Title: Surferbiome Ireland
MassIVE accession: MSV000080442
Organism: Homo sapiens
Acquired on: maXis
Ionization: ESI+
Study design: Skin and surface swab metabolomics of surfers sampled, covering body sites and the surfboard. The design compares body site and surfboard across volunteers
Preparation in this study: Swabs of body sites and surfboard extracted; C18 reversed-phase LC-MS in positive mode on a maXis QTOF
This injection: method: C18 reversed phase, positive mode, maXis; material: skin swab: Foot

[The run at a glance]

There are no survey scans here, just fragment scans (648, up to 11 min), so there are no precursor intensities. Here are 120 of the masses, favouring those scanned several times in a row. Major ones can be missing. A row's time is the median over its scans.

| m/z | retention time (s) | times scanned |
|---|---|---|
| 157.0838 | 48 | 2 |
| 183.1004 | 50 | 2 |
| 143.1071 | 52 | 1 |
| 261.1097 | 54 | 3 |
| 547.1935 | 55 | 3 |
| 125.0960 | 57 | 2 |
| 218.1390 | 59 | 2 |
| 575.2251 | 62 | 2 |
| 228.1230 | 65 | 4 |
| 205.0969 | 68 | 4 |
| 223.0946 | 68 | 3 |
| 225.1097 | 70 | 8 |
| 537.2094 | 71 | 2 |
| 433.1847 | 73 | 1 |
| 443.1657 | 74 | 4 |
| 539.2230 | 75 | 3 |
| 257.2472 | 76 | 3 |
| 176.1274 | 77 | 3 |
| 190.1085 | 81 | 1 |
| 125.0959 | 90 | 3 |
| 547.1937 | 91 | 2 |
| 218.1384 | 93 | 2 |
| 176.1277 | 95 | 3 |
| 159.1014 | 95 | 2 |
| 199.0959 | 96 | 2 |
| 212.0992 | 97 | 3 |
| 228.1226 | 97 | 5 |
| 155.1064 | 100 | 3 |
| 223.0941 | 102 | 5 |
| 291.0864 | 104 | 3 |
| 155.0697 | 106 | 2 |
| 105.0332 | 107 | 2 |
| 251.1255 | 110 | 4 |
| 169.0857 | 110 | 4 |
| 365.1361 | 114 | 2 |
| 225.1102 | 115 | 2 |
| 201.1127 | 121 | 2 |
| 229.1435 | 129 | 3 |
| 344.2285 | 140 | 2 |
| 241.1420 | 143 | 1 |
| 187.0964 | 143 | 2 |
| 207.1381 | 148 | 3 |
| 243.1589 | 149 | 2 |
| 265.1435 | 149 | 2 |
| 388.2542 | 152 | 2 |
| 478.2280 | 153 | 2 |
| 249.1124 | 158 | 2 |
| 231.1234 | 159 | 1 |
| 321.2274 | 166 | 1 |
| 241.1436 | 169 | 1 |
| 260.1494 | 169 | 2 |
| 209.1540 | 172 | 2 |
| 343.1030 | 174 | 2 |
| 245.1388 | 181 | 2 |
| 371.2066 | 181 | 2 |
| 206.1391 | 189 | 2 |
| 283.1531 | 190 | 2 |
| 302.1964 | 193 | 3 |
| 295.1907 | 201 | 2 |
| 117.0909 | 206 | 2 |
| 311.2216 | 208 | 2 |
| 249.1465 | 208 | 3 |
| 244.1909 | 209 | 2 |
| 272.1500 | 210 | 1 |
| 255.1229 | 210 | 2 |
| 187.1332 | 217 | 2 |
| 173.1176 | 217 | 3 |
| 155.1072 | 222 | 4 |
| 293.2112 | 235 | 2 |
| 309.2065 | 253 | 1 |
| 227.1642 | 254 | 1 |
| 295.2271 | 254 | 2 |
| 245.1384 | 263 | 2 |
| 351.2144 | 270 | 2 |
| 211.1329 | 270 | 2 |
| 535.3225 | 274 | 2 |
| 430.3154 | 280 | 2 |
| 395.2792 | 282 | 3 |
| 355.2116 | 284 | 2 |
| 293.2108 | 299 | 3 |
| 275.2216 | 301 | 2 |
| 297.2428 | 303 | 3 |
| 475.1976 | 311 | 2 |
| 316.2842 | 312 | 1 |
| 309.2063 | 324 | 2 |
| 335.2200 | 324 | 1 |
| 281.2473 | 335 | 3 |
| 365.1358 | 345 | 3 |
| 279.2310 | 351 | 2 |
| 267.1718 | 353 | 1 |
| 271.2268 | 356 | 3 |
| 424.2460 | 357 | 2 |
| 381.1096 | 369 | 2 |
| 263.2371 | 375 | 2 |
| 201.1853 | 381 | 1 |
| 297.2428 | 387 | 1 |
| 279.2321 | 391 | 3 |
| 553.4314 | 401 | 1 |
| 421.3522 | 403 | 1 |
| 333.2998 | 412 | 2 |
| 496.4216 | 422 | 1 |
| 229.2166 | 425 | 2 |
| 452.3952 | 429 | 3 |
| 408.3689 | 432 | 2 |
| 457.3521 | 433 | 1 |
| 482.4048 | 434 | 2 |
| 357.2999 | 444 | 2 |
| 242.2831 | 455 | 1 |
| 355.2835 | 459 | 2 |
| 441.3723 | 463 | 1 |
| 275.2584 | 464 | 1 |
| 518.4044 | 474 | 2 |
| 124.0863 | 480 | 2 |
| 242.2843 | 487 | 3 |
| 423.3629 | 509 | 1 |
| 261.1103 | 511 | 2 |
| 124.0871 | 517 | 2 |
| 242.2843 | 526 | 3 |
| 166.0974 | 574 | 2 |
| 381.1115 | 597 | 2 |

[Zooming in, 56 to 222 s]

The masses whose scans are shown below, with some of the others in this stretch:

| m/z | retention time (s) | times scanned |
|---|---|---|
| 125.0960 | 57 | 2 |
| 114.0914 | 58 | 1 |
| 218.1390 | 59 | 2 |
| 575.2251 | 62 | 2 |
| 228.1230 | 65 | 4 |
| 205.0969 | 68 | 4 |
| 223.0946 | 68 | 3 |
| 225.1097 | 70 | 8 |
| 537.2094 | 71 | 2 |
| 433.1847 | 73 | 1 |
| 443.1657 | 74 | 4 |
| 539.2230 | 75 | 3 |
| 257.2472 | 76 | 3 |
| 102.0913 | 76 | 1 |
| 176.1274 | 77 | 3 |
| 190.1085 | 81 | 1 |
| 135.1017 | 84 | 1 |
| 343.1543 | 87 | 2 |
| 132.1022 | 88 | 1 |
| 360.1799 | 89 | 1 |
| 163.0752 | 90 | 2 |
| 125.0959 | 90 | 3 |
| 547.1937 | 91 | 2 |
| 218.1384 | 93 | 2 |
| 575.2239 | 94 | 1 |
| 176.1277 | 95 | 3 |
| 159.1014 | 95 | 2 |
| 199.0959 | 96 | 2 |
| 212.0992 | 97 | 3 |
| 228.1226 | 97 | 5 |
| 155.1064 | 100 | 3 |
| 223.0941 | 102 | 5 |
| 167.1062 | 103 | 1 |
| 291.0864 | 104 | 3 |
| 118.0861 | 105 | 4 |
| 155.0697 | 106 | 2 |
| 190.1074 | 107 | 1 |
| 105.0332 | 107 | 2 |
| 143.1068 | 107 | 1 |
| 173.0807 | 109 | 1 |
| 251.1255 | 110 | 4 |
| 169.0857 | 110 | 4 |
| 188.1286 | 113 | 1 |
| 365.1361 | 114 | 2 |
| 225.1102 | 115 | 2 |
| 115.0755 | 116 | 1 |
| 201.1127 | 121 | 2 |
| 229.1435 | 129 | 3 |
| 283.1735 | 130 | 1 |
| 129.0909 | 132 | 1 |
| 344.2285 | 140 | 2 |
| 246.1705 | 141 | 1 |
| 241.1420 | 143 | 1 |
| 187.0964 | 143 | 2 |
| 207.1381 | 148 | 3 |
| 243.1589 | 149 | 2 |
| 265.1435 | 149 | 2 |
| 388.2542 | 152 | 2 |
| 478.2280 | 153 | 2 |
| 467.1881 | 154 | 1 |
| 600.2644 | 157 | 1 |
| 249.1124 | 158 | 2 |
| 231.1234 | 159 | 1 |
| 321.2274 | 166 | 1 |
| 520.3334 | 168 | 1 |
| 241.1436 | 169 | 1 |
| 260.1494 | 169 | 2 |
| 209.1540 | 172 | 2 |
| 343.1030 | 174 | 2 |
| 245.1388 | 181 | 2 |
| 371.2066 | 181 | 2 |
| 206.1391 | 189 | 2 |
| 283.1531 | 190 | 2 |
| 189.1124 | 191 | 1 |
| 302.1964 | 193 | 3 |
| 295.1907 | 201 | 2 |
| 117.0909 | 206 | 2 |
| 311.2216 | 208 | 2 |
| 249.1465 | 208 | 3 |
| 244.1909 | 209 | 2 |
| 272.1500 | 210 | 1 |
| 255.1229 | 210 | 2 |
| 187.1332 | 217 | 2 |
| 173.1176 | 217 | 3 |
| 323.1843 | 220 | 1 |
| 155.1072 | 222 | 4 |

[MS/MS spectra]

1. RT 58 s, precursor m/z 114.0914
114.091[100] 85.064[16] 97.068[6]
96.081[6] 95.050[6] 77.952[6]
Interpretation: Likely formula C6H11NO ([M+H]+, ion C6H12NO+).
Chance of each structure for C6H11NO [M+H]+:
  Caprolactam, OC1=NCCCCC1, p=0.26
  1-(azetidin-2-yl)propan-1-one, CCC(=O)C1CCN1, p=0.04
  something else, p=0.70
Peaks:
  m/z 114.091 C6H12NO+ precursor
  m/z 96.081 C6H10N+ (loss of H2O)
  m/z 85.064 C5H9O+ (loss of CH3N)

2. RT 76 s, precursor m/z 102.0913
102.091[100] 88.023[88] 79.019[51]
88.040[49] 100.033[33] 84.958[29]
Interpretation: Composition C5H12NO+; not identified further. This scan alone may not settle the call. Some main peaks are unassigned, so the spectrum may be mixed.

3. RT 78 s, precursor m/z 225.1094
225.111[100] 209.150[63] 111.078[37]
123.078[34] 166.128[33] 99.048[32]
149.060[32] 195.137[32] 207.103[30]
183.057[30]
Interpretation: Ion formula probably C10H18NaO4+. This scan alone may not settle the call. Some main peaks are unassigned, so the spectrum may be mixed.

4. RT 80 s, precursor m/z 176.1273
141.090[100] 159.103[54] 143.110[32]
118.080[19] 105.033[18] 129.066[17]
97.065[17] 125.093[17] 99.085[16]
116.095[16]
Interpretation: Composition C8H18NO3+; not identified further. This scan alone may not settle the call. Some main peaks are unassigned, so the spectrum may be mixed.

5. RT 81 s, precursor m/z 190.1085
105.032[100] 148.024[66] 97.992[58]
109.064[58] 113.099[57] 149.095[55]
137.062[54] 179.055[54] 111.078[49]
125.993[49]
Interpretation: Ion formula probably C8H16NO4+. Some main peaks are unassigned, so the spectrum may be mixed.

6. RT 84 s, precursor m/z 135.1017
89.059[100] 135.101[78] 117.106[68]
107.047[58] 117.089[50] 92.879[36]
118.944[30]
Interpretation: Likely formula C6H14O3 ([M+H]+, ion C6H15O3+).

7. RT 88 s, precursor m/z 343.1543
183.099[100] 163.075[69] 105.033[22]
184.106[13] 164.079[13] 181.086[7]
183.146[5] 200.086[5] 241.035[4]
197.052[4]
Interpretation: Ion formula probably C20H23O5+. Some main peaks are unassigned, so the spectrum may be mixed.

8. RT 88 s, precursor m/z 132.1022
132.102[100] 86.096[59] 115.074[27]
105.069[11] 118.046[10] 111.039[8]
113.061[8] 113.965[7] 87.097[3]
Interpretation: Likely formula C6H13NO2 ([M+H]+, ion C6H14NO2+). Likely class: Carboxylic acids and derivatives.
Chance of each structure for C6H13NO2 [M+H]+:
  Leucine, CC(C)CC(N)C(=O)O, p=0.15
  Isoleucine, CCC(C)C(N)C(=O)O, p=0.04
  something else, p=0.81
Peaks:
  m/z 132.102 C6H14NO2+ precursor
  m/z 115.074 C6H11O2+ (loss of NH3)
  m/z 86.096 C5H12N+ (loss of CH2O2)

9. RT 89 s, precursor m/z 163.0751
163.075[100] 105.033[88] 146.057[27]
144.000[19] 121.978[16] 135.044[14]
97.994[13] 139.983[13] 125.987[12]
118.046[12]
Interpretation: Composition C10H11O2+; not identified further. This scan alone may not settle the call.

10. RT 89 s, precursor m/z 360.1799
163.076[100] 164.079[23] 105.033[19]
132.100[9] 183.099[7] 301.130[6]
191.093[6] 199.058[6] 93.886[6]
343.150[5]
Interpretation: Ion formula probably C20H26NO5+.
Peaks:
  m/z 163.076 C10H11O2+ (loss of C10H15NO3)
  m/z 105.033 C7H5O+

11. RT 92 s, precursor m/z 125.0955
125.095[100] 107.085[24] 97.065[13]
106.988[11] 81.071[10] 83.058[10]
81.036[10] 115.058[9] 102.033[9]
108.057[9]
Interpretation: Ion formula probably C8H13O+. This scan alone may not settle the call.

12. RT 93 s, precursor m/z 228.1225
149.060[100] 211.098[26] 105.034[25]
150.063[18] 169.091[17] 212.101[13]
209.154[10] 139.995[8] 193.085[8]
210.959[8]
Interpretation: Ion formula probably C11H18NO4+.
Peaks:
  m/z 193.085 C11H13O3+ (loss of H2O + NH3)
  m/z 149.060 C9H9O2+
  m/z 105.034 C7H5O+

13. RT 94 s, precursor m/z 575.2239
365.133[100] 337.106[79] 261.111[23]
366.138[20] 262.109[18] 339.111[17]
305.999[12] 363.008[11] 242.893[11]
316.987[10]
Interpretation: Ion formula probably C31H36NaO9+. This scan alone may not settle the call.

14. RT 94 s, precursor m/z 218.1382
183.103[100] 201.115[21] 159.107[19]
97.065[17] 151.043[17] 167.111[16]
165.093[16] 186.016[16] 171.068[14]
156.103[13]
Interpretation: Composition C10H20NO4+; not identified further. This scan alone may not settle the call.

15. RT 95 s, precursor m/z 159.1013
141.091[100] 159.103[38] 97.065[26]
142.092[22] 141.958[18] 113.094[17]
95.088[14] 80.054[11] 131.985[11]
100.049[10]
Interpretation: Composition C8H15O3+; not identified further.
Peaks:
  m/z 159.103 C8H15O3+ precursor
  m/z 141.091 C8H13O2+ (loss of H2O)
  m/z 97.065 C6H9O+ (loss of C2H6O2)

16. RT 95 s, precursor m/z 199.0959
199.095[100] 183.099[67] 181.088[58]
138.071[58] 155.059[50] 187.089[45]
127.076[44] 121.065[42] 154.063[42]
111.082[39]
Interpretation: Composition C10H15O4+; not identified further. This scan alone may not settle the call.

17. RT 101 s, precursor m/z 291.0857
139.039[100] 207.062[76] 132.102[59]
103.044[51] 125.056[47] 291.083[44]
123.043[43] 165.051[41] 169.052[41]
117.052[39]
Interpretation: Ion formula probably C15H15O6+. This scan alone may not settle the call. Some main peaks are unassigned, so the spectrum may be mixed.

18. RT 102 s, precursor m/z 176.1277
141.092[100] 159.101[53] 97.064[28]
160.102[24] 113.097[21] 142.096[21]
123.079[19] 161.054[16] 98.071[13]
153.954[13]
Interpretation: Composition C8H18NO3+; not identified further.

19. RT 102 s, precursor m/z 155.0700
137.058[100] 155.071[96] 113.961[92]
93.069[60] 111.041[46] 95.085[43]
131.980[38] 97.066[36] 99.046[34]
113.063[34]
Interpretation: Composition C8H11O3+; not identified further. This scan alone may not settle the call.

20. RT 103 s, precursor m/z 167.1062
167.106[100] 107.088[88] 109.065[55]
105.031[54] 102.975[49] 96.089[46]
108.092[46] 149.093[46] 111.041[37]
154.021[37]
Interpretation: No annotation.

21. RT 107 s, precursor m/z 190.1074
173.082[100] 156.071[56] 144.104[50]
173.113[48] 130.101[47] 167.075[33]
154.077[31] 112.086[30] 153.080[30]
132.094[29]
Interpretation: Composition C8H16NO4+; not identified further. Some main peaks are unassigned, so the spectrum may be mixed.

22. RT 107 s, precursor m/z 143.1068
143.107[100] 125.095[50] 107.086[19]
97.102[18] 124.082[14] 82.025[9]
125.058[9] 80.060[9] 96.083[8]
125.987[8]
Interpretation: Likely formula C8H14O2 ([M+H]+, ion C8H15O2+).

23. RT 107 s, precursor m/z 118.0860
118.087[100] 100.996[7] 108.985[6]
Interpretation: Ion formula probably C5H12NO2+. This scan alone may not settle the call.

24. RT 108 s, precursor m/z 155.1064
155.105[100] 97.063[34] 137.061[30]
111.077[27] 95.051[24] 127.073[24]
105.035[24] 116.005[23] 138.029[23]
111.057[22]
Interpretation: Not annotated.

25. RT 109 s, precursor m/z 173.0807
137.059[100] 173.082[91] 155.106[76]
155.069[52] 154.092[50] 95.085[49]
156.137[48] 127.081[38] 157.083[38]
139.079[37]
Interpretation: Likely formula C8H12O4 ([M+H]+, ion C8H13O4+). Some main peaks are unassigned, so the spectrum may be mixed.

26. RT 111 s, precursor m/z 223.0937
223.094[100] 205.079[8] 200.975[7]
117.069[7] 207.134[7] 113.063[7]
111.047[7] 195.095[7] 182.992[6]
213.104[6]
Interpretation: Ion formula probably C10H16NaO4+. This scan alone may not settle the call.

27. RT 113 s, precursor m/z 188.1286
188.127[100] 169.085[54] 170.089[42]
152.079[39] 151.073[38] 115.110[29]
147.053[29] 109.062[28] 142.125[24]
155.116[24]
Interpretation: Composition C9H18NO3+; not identified further. Some main peaks are unassigned, so the spectrum may be mixed.

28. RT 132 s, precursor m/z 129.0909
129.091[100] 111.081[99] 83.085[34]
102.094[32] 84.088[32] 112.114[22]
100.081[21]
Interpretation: Composition C7H13O2+; not identified further.
Chance of each structure for C7H12O2 [M+H]+:
  CC1CCC(=O)OC1C, p=0.13
  5-propyloxolan-2-one, CCCC1CCC(=O)O1, p=0.05
  something else, p=0.82
Peaks:
  m/z 129.091 C7H13O2+ precursor
  m/z 111.081 C7H11O+ (loss of H2O)
  m/z 83.085 C6H11+ (loss of CH2O2)

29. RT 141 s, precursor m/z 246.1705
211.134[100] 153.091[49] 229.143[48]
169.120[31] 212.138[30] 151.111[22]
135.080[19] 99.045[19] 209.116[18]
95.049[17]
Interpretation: Likely formula C12H20O4 ([M+NH4]+, ion C12H24NO4+).
Peaks:
  m/z 229.143 C12H21O4+ (loss of NH3)
  m/z 211.134 C12H19O3+ (loss of H2O + NH3)
  m/z 153.091 C9H13O2+
  m/z 151.111 C10H15O+
  m/z 135.080 C9H11O+
  m/z 99.045 C5H7O2+ (loss of C7H17NO2)
  m/z 95.049 C6H7O+

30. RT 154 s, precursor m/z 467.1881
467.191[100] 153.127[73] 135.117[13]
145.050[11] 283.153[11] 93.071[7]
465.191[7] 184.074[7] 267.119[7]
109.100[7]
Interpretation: Tentatively dihydrophaseic acid 4-O-glucoside, CC(C=CC1(O)C2(C)COC1(C)CC(OC1OC(CO)C(O)C(O)C1O)C2)=CC(=O)O or a related isomer (C21H32O10, [M+Na]+). This ion alone may not settle the call.
Peaks:
  m/z 467.191 C21H32NaO10+ precursor
  m/z 267.119 C12H20NaO5+
  m/z 153.127 C10H17O+
  m/z 145.050 C6H9O4+
  m/z 135.117 C10H15+

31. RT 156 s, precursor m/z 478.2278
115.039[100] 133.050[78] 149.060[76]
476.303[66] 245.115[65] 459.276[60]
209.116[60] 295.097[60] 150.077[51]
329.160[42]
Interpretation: Composition C21H36NO11+; not identified further.
Peaks:
  m/z 329.160 C16H25O7+ (loss of C5H11NO4)
  m/z 150.077 C5H12NO4+
  m/z 149.060 C9H9O2+
  m/z 133.050 C5H9O4+
  m/z 115.039 C5H7O3+

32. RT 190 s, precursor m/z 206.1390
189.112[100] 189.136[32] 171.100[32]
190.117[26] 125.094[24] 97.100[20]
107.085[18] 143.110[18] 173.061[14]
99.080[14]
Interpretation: Composition C9H20NO4+; not identified further.
Peaks:
  m/z 189.112 C9H17O4+ (loss of NH3)
  m/z 171.100 C9H15O3+ (loss of H2O + NH3)
  m/z 107.085 C8H11+
  m/z 99.080 C6H11O+ (loss of C3H9NO3)

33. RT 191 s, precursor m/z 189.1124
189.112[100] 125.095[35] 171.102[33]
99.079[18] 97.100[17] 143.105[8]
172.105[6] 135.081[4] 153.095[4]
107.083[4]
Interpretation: [M+H]+ of C9H16O4; best candidate, uncertain: Azelaic acid, O=C(O)CCCCCCCC(=O)O.
Chance of each structure for C9H16O4 [M+H]+:
  Azelaic acid, O=C(O)CCCCCCCC(=O)O, p=0.65
  something else, p=0.35
Peaks:
  m/z 189.112 C9H17O4+ precursor
  m/z 171.102 C9H15O3+ (loss of H2O)
  m/z 135.081 C9H11O+ (loss of 3 H2O)
  m/z 125.095 C8H13O+ (loss of CH2O2 + H2O)
  m/z 97.100 C7H13+ (loss of C2H4O4)

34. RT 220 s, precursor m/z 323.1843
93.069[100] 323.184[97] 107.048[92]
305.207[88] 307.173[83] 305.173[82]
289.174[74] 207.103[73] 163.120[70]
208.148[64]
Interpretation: Ion formula probably C16H28NaO5+. This ion alone may not settle the call. Some main peaks are unassigned, so the spectrum may be mixed.

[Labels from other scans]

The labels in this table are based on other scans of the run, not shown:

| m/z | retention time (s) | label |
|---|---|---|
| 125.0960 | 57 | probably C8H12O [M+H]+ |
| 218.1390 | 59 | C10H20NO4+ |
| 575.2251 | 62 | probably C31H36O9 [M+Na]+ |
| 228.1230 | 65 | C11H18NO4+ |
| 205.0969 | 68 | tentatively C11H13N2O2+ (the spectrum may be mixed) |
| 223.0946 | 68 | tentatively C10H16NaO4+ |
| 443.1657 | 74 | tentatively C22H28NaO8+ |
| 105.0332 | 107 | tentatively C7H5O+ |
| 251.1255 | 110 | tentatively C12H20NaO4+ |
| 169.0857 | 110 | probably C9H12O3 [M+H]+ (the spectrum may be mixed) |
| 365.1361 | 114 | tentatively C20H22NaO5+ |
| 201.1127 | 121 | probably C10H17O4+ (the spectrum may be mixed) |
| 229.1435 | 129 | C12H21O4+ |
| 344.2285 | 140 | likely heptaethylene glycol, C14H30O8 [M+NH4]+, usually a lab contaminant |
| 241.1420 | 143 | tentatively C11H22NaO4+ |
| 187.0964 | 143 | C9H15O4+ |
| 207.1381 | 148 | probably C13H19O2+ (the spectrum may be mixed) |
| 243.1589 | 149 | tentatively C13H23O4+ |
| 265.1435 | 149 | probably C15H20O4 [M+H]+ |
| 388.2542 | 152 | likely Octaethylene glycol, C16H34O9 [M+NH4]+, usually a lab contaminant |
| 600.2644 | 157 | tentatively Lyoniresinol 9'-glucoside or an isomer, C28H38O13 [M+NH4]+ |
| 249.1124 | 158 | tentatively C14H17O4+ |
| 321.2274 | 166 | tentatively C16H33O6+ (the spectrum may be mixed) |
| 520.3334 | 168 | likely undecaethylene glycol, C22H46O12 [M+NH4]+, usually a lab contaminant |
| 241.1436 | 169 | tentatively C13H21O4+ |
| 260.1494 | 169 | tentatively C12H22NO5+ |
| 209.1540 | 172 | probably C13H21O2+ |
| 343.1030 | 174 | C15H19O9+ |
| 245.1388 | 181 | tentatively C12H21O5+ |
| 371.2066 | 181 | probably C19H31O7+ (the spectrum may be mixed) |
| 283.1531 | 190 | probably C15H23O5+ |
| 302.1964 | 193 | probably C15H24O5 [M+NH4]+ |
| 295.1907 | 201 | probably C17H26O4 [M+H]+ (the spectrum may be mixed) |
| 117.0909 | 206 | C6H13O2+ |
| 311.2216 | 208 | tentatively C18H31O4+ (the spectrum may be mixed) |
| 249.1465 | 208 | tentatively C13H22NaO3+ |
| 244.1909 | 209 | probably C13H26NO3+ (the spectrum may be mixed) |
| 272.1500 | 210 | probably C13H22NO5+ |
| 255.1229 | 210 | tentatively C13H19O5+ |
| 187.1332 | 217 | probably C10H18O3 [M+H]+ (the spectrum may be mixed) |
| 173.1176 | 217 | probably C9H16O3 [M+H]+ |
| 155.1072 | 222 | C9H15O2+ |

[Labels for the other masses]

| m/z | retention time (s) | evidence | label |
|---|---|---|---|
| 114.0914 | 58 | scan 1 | probably C6H11NO [M+H]+ |
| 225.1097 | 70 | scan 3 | tentatively C10H18NaO4+ (the spectrum may be mixed) |
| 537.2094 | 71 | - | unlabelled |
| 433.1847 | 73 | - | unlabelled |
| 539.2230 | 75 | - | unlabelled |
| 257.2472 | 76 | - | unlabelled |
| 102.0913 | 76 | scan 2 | probably C5H12NO+ (the spectrum may be mixed) |
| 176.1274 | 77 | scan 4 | probably C8H18NO3+ (the spectrum may be mixed) |
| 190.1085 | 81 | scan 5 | tentatively C8H16NO4+ (the spectrum may be mixed) |
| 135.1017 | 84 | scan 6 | probably C6H14O3 [M+H]+ |
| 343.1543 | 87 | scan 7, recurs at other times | tentatively C20H23O5+ (the spectrum may be mixed) (perhaps background, or a peak's tail) |
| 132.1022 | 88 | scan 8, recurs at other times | probably C6H13NO2 [M+H]+ (perhaps background, or a peak's tail) |
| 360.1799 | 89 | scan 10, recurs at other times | tentatively C20H26NO5+ (perhaps background, or a peak's tail) |
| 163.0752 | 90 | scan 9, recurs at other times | probably C10H11O2+ (perhaps background, or a peak's tail) |
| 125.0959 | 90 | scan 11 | tentatively C8H13O+ |
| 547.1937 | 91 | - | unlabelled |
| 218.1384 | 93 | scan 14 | probably C10H20NO4+ |
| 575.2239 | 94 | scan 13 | tentatively C31H36NaO9+ |
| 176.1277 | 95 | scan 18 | probably C8H18NO3+ |
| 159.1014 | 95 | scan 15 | C8H15O3+ |
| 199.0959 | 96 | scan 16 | probably C10H15O4+ |
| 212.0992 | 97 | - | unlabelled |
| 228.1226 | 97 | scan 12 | tentatively C11H18NO4+ |
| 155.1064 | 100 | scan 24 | unlabelled |
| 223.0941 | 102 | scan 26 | tentatively C10H16NaO4+ |
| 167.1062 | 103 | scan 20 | unlabelled |
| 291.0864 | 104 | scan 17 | tentatively C15H15O6+ (the spectrum may be mixed) |
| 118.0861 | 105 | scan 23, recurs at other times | tentatively C5H12NO2+ (perhaps background, or a peak's tail) |
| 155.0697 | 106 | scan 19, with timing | probably [M+H-H2O]+ of the molecule that gives 173.0807 (C8H12O4) |
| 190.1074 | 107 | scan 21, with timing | probably [M+NH4]+ of the molecule that gives 173.0807 (C8H12O4) |
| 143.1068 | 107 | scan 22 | probably C8H14O2 [M+H]+ |
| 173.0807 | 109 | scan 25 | probably C8H12O4 [M+H]+ (the spectrum may be mixed) |
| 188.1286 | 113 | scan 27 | probably C9H18NO3+ (the spectrum may be mixed) |
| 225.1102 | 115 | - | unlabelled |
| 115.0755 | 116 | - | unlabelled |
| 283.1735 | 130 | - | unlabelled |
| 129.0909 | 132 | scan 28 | C7H13O2+ |
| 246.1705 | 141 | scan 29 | probably C12H20O4 [M+NH4]+ |
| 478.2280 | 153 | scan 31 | C21H36NO11+ |
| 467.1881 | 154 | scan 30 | tentatively dihydrophaseic acid 4-O-glucoside or an isomer, C21H32O10 [M+Na]+ |
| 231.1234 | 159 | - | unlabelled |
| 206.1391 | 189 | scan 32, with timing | probably [M+NH4]+ of the molecule that gives 189.1124 (tentatively Azelaic acid) |
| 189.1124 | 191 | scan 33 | tentatively Azelaic acid, C9H16O4 [M+H]+ |
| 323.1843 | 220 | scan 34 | tentatively C16H28NaO5+ (the spectrum may be mixed) |

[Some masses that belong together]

- At 109 s, 3 masses probably come from one molecule, C8H12O4: 173.0807 [M+H]+, 190.1074 [M+NH4]+ and 155.0697 [M+H-H2O]+.
- At 191 s, 2 masses probably come from one molecule, tentatively Azelaic acid (C9H16O4): 189.1124 [M+H]+ and 206.1391 [M+NH4]+.